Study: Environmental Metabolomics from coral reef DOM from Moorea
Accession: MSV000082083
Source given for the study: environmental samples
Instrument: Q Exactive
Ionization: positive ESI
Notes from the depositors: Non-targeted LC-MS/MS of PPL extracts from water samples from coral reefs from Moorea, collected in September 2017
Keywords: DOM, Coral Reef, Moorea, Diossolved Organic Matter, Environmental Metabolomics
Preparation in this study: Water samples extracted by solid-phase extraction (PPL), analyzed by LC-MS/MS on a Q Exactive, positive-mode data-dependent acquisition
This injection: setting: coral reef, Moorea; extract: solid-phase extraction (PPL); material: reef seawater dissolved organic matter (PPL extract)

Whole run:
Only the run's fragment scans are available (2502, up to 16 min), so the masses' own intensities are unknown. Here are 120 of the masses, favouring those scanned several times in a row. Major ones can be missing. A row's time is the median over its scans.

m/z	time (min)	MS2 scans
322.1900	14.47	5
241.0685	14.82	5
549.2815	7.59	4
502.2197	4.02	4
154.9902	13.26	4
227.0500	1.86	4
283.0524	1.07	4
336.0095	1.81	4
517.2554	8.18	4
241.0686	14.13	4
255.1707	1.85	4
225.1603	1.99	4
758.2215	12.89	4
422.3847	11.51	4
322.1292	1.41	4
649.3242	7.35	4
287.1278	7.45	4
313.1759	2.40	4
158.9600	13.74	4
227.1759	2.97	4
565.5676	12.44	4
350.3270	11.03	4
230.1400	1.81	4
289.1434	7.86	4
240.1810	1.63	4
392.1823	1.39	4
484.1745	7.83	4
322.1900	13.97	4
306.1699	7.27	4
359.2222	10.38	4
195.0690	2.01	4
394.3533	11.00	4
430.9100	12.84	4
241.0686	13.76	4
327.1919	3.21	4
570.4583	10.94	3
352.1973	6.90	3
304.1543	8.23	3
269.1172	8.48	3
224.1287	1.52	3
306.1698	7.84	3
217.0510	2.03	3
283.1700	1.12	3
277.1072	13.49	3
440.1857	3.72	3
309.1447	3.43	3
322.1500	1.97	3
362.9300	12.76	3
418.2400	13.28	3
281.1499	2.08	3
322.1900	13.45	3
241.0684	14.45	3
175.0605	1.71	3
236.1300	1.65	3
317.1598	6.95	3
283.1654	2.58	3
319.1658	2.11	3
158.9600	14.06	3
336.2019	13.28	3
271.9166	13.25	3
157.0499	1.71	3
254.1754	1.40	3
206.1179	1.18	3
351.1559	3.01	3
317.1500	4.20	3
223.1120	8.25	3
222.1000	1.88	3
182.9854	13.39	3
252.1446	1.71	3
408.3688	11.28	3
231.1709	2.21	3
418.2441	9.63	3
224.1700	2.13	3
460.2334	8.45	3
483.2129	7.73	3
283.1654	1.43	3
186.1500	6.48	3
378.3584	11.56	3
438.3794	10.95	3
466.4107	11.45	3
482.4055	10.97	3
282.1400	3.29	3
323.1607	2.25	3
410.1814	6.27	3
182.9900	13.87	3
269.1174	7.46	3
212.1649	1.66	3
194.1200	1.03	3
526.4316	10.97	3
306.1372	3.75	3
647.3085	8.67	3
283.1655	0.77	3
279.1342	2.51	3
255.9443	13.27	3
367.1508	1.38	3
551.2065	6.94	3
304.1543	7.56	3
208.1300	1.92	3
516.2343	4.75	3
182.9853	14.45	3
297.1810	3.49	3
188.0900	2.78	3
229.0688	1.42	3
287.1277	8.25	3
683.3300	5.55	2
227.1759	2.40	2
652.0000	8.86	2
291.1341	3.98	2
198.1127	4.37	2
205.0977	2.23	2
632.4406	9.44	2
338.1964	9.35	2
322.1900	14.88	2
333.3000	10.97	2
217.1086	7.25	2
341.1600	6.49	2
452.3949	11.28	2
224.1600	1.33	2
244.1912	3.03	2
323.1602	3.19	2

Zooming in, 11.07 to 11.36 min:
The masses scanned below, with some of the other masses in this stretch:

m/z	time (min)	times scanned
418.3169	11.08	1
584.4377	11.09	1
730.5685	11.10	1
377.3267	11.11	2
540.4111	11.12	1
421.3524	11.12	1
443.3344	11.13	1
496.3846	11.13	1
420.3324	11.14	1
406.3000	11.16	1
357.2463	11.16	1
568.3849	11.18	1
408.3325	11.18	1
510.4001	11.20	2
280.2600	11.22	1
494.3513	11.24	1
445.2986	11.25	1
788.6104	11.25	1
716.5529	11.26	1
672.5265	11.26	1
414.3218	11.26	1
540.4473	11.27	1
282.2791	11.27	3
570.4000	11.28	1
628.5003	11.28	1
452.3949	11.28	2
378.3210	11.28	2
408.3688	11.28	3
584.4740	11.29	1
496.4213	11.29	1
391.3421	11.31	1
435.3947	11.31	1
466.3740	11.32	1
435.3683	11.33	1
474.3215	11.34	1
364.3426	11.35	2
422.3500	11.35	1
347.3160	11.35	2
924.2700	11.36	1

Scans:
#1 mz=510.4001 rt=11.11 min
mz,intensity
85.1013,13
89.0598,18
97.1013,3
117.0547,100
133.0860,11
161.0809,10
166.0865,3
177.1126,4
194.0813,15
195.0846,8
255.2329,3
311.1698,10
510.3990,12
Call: [M+NH4]+ of C26H52O8; a weak lead is CCCCCCCCCCCCCOCCOCCOCCOCCOCCOCC(=O)OC or something close to it. Estimated probability 0.51.
Peak formulas, by exact mass:
- 510.3990 C26H56NO8+ precursor
- 311.1698 C13H27O8+ loss of C13H29N
- 194.0813 C10H12NO3+
- 177.1126 C8H17O4+
- 161.0809 C7H13O4+
- 133.0860 C6H13O3+
- 117.0547 C5H9O3+
- 89.0598 C4H9O2+
- 85.1013 C6H13+

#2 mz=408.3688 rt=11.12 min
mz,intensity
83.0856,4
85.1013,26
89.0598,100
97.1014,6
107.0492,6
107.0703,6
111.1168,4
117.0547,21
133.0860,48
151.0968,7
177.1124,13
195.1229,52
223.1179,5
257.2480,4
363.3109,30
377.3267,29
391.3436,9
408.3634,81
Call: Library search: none. No confident formula. Mass differences fit CH5N to 377.3267, C2H7N to 363.3109. Fragments with one fitting formula: 151.0968 C6H15O4+, 133.0860 C6H13O3+, 117.0547 C5H9O3+, 107.0703 C4H11O3+, 107.0492 C7H7O+, 97.1014 C7H13+, 89.0598 C4H9O2+, 85.1013 C6H13+.

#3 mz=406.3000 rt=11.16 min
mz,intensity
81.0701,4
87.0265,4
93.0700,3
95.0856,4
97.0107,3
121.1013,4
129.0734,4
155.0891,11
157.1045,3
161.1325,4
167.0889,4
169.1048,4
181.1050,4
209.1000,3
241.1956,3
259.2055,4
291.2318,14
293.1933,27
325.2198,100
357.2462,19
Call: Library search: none. Tentative formulas, best first: C21H44NO4S+ 0.14.

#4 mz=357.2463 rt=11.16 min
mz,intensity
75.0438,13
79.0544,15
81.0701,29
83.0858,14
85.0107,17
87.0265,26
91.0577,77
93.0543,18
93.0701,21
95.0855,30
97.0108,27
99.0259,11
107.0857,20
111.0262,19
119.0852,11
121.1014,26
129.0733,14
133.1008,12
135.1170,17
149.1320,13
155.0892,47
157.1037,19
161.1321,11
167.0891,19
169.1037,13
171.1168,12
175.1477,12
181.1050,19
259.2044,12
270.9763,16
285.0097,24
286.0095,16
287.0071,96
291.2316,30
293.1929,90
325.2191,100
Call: Ion formula probably C20H37O3S+. Estimated probability 0.56.
Peak formulas, by exact mass:
- 325.2191 C19H33O2S+ loss of CH4O
- 293.1929 C18H29OS+
- 291.2316 C19H31O2+
- 181.1050 C11H17S+ loss of C9H20O3
- 175.1477 C13H19+
- 171.1168 C13H15+
- 167.0891 C10H15S+ loss of C10H22O3
- 161.1321 C12H17+
- 157.1037 C9H17S+
- 155.0892 C9H15S+
- 149.1320 C11H17+
- 135.1170 C10H15+
- 133.1008 C10H13+
- 129.0733 C7H13S+
- 121.1014 C9H13+
- 119.0852 C9H11+
- 111.0262 C6H7S+
- 107.0857 C8H11+
- 99.0259 C5H7S+
- 97.0108 C5H5S+
- 95.0855 C7H11+
- 93.0701 C7H9+
- 93.0543 C3H9O3+
- 91.0577 C4H11S+
- 87.0265 C4H7S+
- 85.0107 C4H5S+
- 83.0858 C6H11+
- 81.0701 C6H9+
- 79.0544 C6H7+
- 75.0438 C3H7O2+

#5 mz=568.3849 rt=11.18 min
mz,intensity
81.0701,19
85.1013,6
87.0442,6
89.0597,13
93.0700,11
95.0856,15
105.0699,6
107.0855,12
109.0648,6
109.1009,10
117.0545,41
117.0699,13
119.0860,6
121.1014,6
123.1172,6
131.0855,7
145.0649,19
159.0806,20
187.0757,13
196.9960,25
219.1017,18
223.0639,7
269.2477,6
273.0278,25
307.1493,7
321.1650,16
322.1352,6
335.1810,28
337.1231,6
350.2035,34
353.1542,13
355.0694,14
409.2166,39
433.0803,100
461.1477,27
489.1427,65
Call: Ion formula probably C31H54NO8+. Much of the strong signal is not assigned to this ion.

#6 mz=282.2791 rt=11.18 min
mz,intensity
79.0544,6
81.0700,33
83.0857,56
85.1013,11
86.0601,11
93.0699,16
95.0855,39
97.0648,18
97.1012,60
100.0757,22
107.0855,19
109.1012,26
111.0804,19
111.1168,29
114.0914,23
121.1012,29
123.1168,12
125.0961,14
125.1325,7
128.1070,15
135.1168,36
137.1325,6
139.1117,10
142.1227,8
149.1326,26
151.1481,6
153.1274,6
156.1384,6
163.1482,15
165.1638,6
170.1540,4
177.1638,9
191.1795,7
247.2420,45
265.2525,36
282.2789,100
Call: Tentatively the lipid FA 18:1 amide (C18H35NO, [M+H]+). Estimated probability 0.52.
Peak formulas, by exact mass:
- 282.2789 C18H36NO+ precursor
- 265.2525 C18H33O+ loss of NH3
- 247.2420 C18H31+ loss of H2O + NH3
- 170.1540 C10H20NO+ loss of C8H16
- 165.1638 C12H21+ loss of C6H15NO
- 156.1384 C9H18NO+ loss of C9H18
- 153.1274 C10H17O+ loss of C8H19N
- 151.1481 C11H19+ loss of C7H17NO
- 149.1326 C11H17+
- 142.1227 C8H16NO+ loss of C10H20
- 139.1117 C9H15O+ loss of C9H21N
- 137.1325 C10H17+ loss of C8H19NO
- 135.1168 C10H15+
- 128.1070 C7H14NO+ loss of C11H22
- 125.1325 C9H17+ loss of C9H19NO
- 125.0961 C8H13O+ loss of C10H23N
- 123.1168 C9H15+ loss of C9H21NO
- 121.1012 C9H13+
- 114.0914 C6H12NO+ loss of C12H24
- 111.1168 C8H15+ loss of C10H21NO
- 111.0804 C7H11O+ loss of C11H25N
- 109.1012 C8H13+ loss of C10H23NO
- 107.0855 C8H11+
- 100.0757 C5H10NO+ loss of C13H26
- 97.1012 C7H13+ loss of C11H23NO
- 97.0648 C6H9O+ loss of C12H27N
- 95.0855 C7H11+ loss of C11H25NO
- 93.0699 C7H9+
- 86.0601 C4H8NO+ loss of C14H28
- 85.1013 C6H13+ loss of C12H23NO
- 83.0857 C6H11+ loss of C12H25NO
- 81.0700 C6H9+
- 79.0544 C6H7+

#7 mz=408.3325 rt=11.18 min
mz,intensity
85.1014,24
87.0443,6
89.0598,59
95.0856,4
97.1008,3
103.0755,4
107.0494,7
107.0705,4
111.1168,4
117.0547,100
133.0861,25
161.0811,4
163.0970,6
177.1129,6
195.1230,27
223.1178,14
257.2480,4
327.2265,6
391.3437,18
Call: [M+NH4]+ of C21H42O6; a weak lead is methyl 2-[2-[2-(2-dodecoxyethoxy)ethoxy]ethoxy]acetate, CCCCCCCCCCCCOCCOCCOCCOCC(=O)OC or something close to it. Estimated probability 0.69.
Peak formulas, by exact mass:
- 257.2480 C16H33O2+ loss of C5H13NO4
- 223.1178 C9H19O6+ loss of C12H27N
- 195.1230 C8H19O5+
- 163.0970 C7H15O4+
- 161.0811 C7H13O4+
- 117.0547 C5H9O3+
- 107.0494 C7H7O+
- 95.0856 C7H11+
- 87.0443 C4H7O2+
- 85.1014 C6H13+

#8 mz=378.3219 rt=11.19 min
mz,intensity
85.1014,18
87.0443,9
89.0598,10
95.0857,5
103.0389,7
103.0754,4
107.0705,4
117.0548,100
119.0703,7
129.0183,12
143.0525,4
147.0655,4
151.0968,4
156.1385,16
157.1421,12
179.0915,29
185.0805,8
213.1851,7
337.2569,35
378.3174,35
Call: [M+NH4]+ of C20H40O5; a weak lead is methyl 2-[2-(2-tridecoxyethoxy)ethoxy]acetate, CCCCCCCCCCCCCOCCOCCOCC(=O)OC or something close to it. Estimated probability 0.51.
Chance of each structure for C20H40O5 [M+NH4]+:
- methyl 2-[2-(2-tridecoxyethoxy)ethoxy]acetate, CCCCCCCCCCCCCOCCOCCOCC(=O)OC 40%
- none of these 60%
Peak formulas, by exact mass:
- 378.3174 C20H44NO5+ precursor
- 179.0915 C7H15O5+ loss of C13H29N
- 156.1385 C9H18NO+
- 119.0703 C5H11O3+
- 117.0548 C5H9O3+
- 103.0754 C5H11O2+
- 103.0389 C4H7O3+
- 95.0857 C7H11+
- 87.0443 C4H7O2+
- 85.1014 C6H13+

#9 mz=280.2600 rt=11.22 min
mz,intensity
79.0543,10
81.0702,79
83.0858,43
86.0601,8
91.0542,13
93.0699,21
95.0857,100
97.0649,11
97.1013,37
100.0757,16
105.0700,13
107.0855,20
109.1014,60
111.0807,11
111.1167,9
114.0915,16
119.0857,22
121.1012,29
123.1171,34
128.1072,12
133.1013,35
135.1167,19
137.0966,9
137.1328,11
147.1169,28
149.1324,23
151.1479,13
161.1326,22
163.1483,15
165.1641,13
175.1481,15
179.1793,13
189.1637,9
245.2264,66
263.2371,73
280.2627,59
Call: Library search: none. No confident formula. Fragments with one fitting formula: 79.0543 C6H7+.

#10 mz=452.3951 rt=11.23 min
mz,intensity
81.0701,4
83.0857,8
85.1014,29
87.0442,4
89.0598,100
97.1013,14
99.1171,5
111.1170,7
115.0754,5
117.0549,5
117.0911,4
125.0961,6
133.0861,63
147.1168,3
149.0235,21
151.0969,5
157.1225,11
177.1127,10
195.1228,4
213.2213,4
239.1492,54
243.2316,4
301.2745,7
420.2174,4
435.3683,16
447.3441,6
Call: [M+NH4]+ of C24H50O6; a weak lead is CCCCCCCCCCCCCCOCCOCCOCCOCCOCCO or something close to it. Estimated probability 0.66.
Peak formulas, by exact mass:
- 435.3683 C24H51O6+ loss of NH3
- 239.1492 C10H23O6+
- 157.1225 C9H17O2+
- 151.0969 C6H15O4+
- 125.0961 C8H13O+
- 117.0911 C6H13O2+
- 117.0549 C5H9O3+
- 115.0754 C6H11O2+
- 111.1170 C8H15+
- 99.1171 C7H15+
- 97.1013 C7H13+
- 87.0442 C4H7O2+
- 85.1014 C6H13+
- 83.0857 C6H11+
- 81.0701 C6H9+

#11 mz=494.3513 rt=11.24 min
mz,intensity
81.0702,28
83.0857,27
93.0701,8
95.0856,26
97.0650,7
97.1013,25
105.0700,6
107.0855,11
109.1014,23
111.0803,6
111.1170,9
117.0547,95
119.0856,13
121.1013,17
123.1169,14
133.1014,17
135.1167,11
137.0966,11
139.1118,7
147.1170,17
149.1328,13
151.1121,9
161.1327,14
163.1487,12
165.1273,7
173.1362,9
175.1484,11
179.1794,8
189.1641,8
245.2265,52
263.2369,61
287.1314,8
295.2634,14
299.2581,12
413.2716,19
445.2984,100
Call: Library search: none. Tentative formulas, best first: C25H52NO6S+ 0.64. Under C25H52NO6S+: fragment formulas: 445.2984 C24H45O5S+, 413.2716 C23H41O4S+, 299.2581 C18H35O3+, 295.2634 C19H35O2+, 263.2369 C18H31O+, 245.2265 C18H29+, 189.1641 C14H21+, 179.1794 C13H23+, 175.1484 C13H19+, 173.1362 C10H21S+, 165.1273 C11H17O+, 163.1487 C12H19+, 161.1327 C12H17+, 151.1121 C10H15O+, 149.1328 C11H17+, 147.1170 C11H15+, 139.1118 C9H15O+, 137.0966 C9H13O+, 135.1167 C10H15+, 133.1014 C10H13+, 123.1169 C9H15+, 121.1013 C9H13+, 119.0856 C9H11+, 117.0547 C5H9O3+, 111.1170 C8H15+, 111.0803 C7H11O+, 109.1014 C8H13+, 107.0855 C8H11+, 105.0700 C8H9+, 97.1013 C7H13+, 97.0650 C6H9O+, 95.0856 C7H11+, 93.0701 C7H9+, 83.0857 C6H11+, 81.0702 C6H9+.

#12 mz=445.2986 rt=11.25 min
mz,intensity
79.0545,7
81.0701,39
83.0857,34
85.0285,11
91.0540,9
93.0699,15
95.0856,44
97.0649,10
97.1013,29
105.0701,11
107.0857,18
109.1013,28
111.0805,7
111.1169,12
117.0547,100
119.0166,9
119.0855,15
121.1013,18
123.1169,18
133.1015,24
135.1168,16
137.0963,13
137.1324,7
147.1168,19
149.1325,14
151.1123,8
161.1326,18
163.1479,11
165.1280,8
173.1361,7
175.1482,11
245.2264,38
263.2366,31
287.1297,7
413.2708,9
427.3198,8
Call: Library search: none. Tentative formulas, best first: C24H45O5S+ 0.50. Top candidate: [M+H]+ of C24H44O5S. Under C24H45O5S+: assigned ions: 263.2366 C18H31O+, 245.2264 C18H29+, 175.1482 C13H19+, 173.1361 C10H21S+, 165.1280 C11H17O+, 163.1479 C12H19+, 161.1326 C12H17+, 151.1123 C10H15O+, 149.1325 C11H17+, 147.1168 C11H15+, 137.1324 C10H17+, 137.0963 C9H13O+, 135.1168 C10H15+, 133.1015 C10H13+, 123.1169 C9H15+, 121.1013 C9H13+, 119.0855 C9H11+, 119.0166 C4H7O2S+, 117.0547 C5H9O3+, 111.1169 C8H15+, 111.0805 C7H11O+, 109.1013 C8H13+, 107.0857 C8H11+, 105.0701 C8H9+, 97.1013 C7H13+, 97.0649 C6H9O+, 95.0856 C7H11+, 93.0699 C7H9+, 91.0540 C7H7+, 85.0285 C4H5O2+, 83.0857 C6H11+, 81.0701 C6H9+, 79.0545 C6H7+.

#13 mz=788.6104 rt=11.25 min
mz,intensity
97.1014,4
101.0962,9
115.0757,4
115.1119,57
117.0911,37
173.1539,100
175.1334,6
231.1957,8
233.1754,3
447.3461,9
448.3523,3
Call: Likely formula C40H82O13 ([M+NH4]+, ion C40H86NO13+). Estimated probability 0.88.
Chance of each structure for C40H82O13 [M+NH4]+:
- CCCCOCC(C)OCC(C)OCC(C)OCC(C)OCC(C)OCC(C)OCC(C)OCC(C)OCC(C)OCC(C)OCC(C)OCC(C)O 49%
- CCCCOC(C)COC(C)COC(C)COC(C)COC(C)COC(C)COC(C)COC(C)COC(C)COC(C)COC(C)COC(C)CO 15%
- none of these 36%
Peak formulas, by exact mass:
- 231.1957 C13H27O3+
- 175.1334 C9H19O3+
- 173.1539 C10H21O2+
- 117.0911 C6H13O2+
- 115.1119 C7H15O+
- 115.0757 C6H11O2+
- 101.0962 C6H13O+
- 97.1014 C7H13+

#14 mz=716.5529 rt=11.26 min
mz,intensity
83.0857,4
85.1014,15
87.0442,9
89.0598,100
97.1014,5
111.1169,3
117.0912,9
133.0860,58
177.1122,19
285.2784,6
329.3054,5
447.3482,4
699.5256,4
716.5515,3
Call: [M+NH4]+ of C36H74O12; a weak lead is CCCCCCCCCCCCCCOCCOCCOCCOCCOCCOCCOCCOCCOCCOCCOCCO or something close to it. Estimated probability 0.69.
Peak formulas, by exact mass:
- 716.5515 C36H78NO12+ precursor
- 699.5256 C36H75O12+ loss of NH3
- 329.3054 C20H41O3+
- 285.2784 C18H37O2+
- 177.1122 C8H17O4+
- 133.0860 C6H13O3+
- 117.0912 C6H13O2+
- 97.1014 C7H13+
- 89.0598 C4H9O2+
- 87.0442 C4H7O2+
- 85.1014 C6H13+
- 83.0857 C6H11+

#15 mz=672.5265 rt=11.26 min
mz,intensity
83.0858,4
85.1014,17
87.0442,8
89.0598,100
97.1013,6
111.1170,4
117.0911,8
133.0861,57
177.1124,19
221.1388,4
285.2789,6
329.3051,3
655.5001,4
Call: Likely formula C34H70O11 ([M+NH4]+, ion C34H74NO11+). Estimated probability 0.98.
Chance of each structure for C34H70O11 [M+NH4]+:
- CCCCCCCCCCCCCCOCCOCCOCCOCCOCCOCCOCCOCCOCCOCCO 50%
- none of these 50%
Peak formulas, by exact mass:
- 655.5001 C34H71O11+ loss of NH3
- 285.2789 C18H37O2+
- 177.1124 C8H17O4+
- 133.0861 C6H13O3+
- 117.0911 C6H13O2+
- 97.1013 C7H13+
- 89.0598 C4H9O2+
- 87.0442 C4H7O2+
- 85.1014 C6H13+

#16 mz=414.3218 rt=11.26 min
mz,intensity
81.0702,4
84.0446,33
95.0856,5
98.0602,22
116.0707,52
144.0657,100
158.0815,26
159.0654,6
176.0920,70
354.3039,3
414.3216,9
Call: Likely formula C23H43NO5 ([M+H]+, ion C23H44NO5+). Estimated probability 0.99.
Peak formulas, by exact mass:
- 414.3216 C23H44NO5+ precursor
- 176.0920 C7H14NO4+
- 159.0654 C7H11O4+
- 158.0815 C7H12NO3+
- 144.0657 C6H10NO3+
- 116.0707 C5H10NO2+
- 98.0602 C5H8NO+
- 95.0856 C7H11+
- 84.0446 C4H6NO+

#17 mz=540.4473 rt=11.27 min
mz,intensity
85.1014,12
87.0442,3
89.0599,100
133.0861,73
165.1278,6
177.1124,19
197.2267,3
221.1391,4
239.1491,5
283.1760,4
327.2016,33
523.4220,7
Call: [M+NH4]+ of C28H58O8; a weak lead is CCCCCCCCCCCCCCOCCOCCOCCOCCOCCOCCOCCO or something close to it. Estimated probability 0.59.
Peak formulas, by exact mass:
- 523.4220 C28H59O8+ loss of NH3
- 327.2016 C14H31O8+
- 283.1760 C12H27O7+
- 239.1491 C10H23O6+
- 165.1278 C11H17O+
- 85.1014 C6H13+

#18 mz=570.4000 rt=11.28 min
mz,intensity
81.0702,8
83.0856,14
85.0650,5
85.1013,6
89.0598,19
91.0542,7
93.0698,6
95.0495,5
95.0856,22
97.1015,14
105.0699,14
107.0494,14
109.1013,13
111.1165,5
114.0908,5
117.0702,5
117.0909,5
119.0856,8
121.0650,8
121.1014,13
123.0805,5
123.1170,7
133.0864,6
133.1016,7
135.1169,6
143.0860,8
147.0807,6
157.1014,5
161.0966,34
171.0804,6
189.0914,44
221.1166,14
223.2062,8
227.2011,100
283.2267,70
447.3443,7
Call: Ion formula probably C31H56NO8+. Estimated probability 0.59.
Peak formulas, by exact mass:
- 283.2267 C17H31O3+
- 227.2011 C14H27O2+
- 223.2062 C15H27O+
- 221.1166 C13H17O3+
- 189.0914 C12H13O2+
- 171.0804 C12H11O+
- 161.0966 C11H13O+
- 157.1014 C12H13+
- 147.0807 C10H11O+
- 143.0860 C11H11+
- 135.1169 C10H15+
- 133.1016 C10H13+
- 123.1170 C9H15+
- 123.0805 C8H11O+
- 121.1014 C9H13+
- 121.0650 C8H9O+
- 119.0856 C9H11+
- 117.0909 C6H13O2+
- 117.0702 C9H9+
- 114.0908 C6H12NO+
- 111.1165 C8H15+
- 109.1013 C8H13+
- 107.0494 C7H7O+
- 105.0699 C8H9+
- 97.1015 C7H13+
- 95.0856 C7H11+
- 95.0495 C6H7O+
- 93.0698 C7H9+
- 91.0542 C7H7+
- 85.1013 C6H13+
- 85.0650 C5H9O+
- 83.0856 C6H11+
- 81.0702 C6H9+

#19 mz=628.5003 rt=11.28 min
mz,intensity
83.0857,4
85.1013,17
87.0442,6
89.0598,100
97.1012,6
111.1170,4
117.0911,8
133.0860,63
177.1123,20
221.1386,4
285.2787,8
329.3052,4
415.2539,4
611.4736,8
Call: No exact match. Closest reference: Polidocanol, CCCCCCCCCCCCOCCOCCOCCOCCOCCOCCOCCOCCOCCO ([M+NH4]+ 600.4681), shifted by +28.0313 (+C2H4). Formula C32H66O10, [M+NH4]+. Most simply C2H4 more (chain two carbons longer, or two methyls), position undetermined.
Peak formulas, by exact mass:
- 611.4736 C32H67O10+ loss of NH3
- 415.2539 C18H39O10+
- 329.3052 C20H41O3+
- 285.2787 C18H37O2+
- 221.1386 C10H21O5+
- 177.1123 C8H17O4+
- 133.0860 C6H13O3+
- 117.0911 C6H13O2+
- 111.1170 C8H15+
- 97.1012 C7H13+
- 89.0598 C4H9O2+
- 87.0442 C4H7O2+
- 85.1013 C6H13+
- 83.0857 C6H11+

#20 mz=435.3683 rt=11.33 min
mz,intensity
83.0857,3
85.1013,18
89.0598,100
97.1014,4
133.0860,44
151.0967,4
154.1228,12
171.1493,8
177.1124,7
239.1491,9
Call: Elutes with scan 10, and the two masses fit one molecule, C24H50O6, as [M+NH4]+ there and [M+H]+ here. [M+H]+ of C24H50O6; a weak lead is CCCCCCCCCCCCCCOCCOCCOCCOCCOCCO or something close to it. Estimated probability 0.57.
Peak formulas, by exact mass:
- 239.1491 C10H23O6+ loss of C14H28
- 97.1014 C7H13+
- 85.1013 C6H13+

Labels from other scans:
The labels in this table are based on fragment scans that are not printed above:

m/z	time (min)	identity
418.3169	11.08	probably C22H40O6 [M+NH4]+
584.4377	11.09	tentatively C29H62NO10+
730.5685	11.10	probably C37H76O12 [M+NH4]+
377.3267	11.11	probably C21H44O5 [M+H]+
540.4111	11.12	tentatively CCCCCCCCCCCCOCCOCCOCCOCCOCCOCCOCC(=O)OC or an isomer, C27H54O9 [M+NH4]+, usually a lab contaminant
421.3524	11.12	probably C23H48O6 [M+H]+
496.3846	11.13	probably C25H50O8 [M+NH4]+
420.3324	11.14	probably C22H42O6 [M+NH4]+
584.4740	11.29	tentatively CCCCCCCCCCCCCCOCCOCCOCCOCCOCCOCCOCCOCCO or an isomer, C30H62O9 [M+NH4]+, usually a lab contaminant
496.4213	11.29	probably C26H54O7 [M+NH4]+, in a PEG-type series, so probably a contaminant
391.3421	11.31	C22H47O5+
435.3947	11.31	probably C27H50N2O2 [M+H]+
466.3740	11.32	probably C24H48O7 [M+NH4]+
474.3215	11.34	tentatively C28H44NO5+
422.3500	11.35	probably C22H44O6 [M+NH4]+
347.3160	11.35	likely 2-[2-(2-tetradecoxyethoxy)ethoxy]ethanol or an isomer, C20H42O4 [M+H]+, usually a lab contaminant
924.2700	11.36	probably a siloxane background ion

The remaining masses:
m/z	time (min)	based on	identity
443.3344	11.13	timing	probably [M+Na]+ of the molecule that gives 421.3524 (C23H48O6)
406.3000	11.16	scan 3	unassigned
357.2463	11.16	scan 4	tentatively C20H37O3S+
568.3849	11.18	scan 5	tentatively C31H54NO8+ (the spectrum may be mixed)
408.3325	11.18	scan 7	tentatively methyl 2-[2-[2-(2-dodecoxyethoxy)ethoxy]ethoxy]acetate or an isomer, C21H42O6 [M+NH4]+, usually a lab contaminant
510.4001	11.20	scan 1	tentatively CCCCCCCCCCCCCOCCOCCOCCOCCOCCOCC(=O)OC or an isomer, C26H52O8 [M+NH4]+, usually a lab contaminant
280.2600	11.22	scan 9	unassigned
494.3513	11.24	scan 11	unassigned
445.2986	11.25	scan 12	unassigned
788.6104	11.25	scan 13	probably C40H82O13 [M+NH4]+
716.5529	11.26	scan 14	tentatively CCCCCCCCCCCCCCOCCOCCOCCOCCOCCOCCOCCOCCOCCOCCOCCO or an isomer, C36H74O12 [M+NH4]+, usually a lab contaminant
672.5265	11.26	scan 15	probably C34H70O11 [M+NH4]+, in a PEG-type series, so probably a contaminant
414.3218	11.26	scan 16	probably C23H43NO5 [M+H]+
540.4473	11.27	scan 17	tentatively CCCCCCCCCCCCCCOCCOCCOCCOCCOCCOCCOCCO or an isomer, C28H58O8 [M+NH4]+, usually a lab contaminant
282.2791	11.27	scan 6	tentatively FA 18:1 amide, C18H35NO [M+H]+, usually a lab contaminant
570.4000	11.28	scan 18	tentatively C31H56NO8+
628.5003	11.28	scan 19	probably C32H66O10 [M+NH4]+, in a PEG-type series, so probably a contaminant
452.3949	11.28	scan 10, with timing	probably [M+NH4]+ of the molecule that gives 435.3683 (tentatively CCCCCCCCCCCCCCOCCOCCOCCOCCOCCO or an isomer), usually a lab contaminant
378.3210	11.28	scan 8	tentatively methyl 2-[2-(2-tridecoxyethoxy)ethoxy]acetate or an isomer, C20H40O5 [M+NH4]+, usually a lab contaminant
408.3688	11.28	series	likely a PEG-type polymer or detergent, in a series 44.026 Da apart in neutral mass
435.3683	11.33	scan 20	tentatively CCCCCCCCCCCCCCOCCOCCOCCOCCOCCO or an isomer, C24H50O6 [M+H]+, usually a lab contaminant
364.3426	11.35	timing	probably [M+NH4]+ of the molecule that gives 347.3160 (likely 2-[2-(2-tetradecoxyethoxy)ethoxy]ethanol or an isomer), usually a lab contaminant

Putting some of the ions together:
- At 11.12 min, 2 masses probably come from one molecule, C23H48O6: 421.3524 [M+H]+ and 443.3344 [M+Na]+.
- At 11.33 min, 2 masses probably come from one molecule, tentatively CCCCCCCCCCCCCCOCCOCCOCCOCCOCCO or an isomer (C24H50O6), usually a lab contaminant: 435.3683 [M+H]+ and 452.3949 [M+NH4]+.
- At 11.35 min, 2 masses probably come from one molecule, likely 2-[2-(2-tetradecoxyethoxy)ethoxy]ethanol or an isomer (C20H42O4), usually a lab contaminant: 347.3160 [M+H]+ and 364.3426 [M+NH4]+.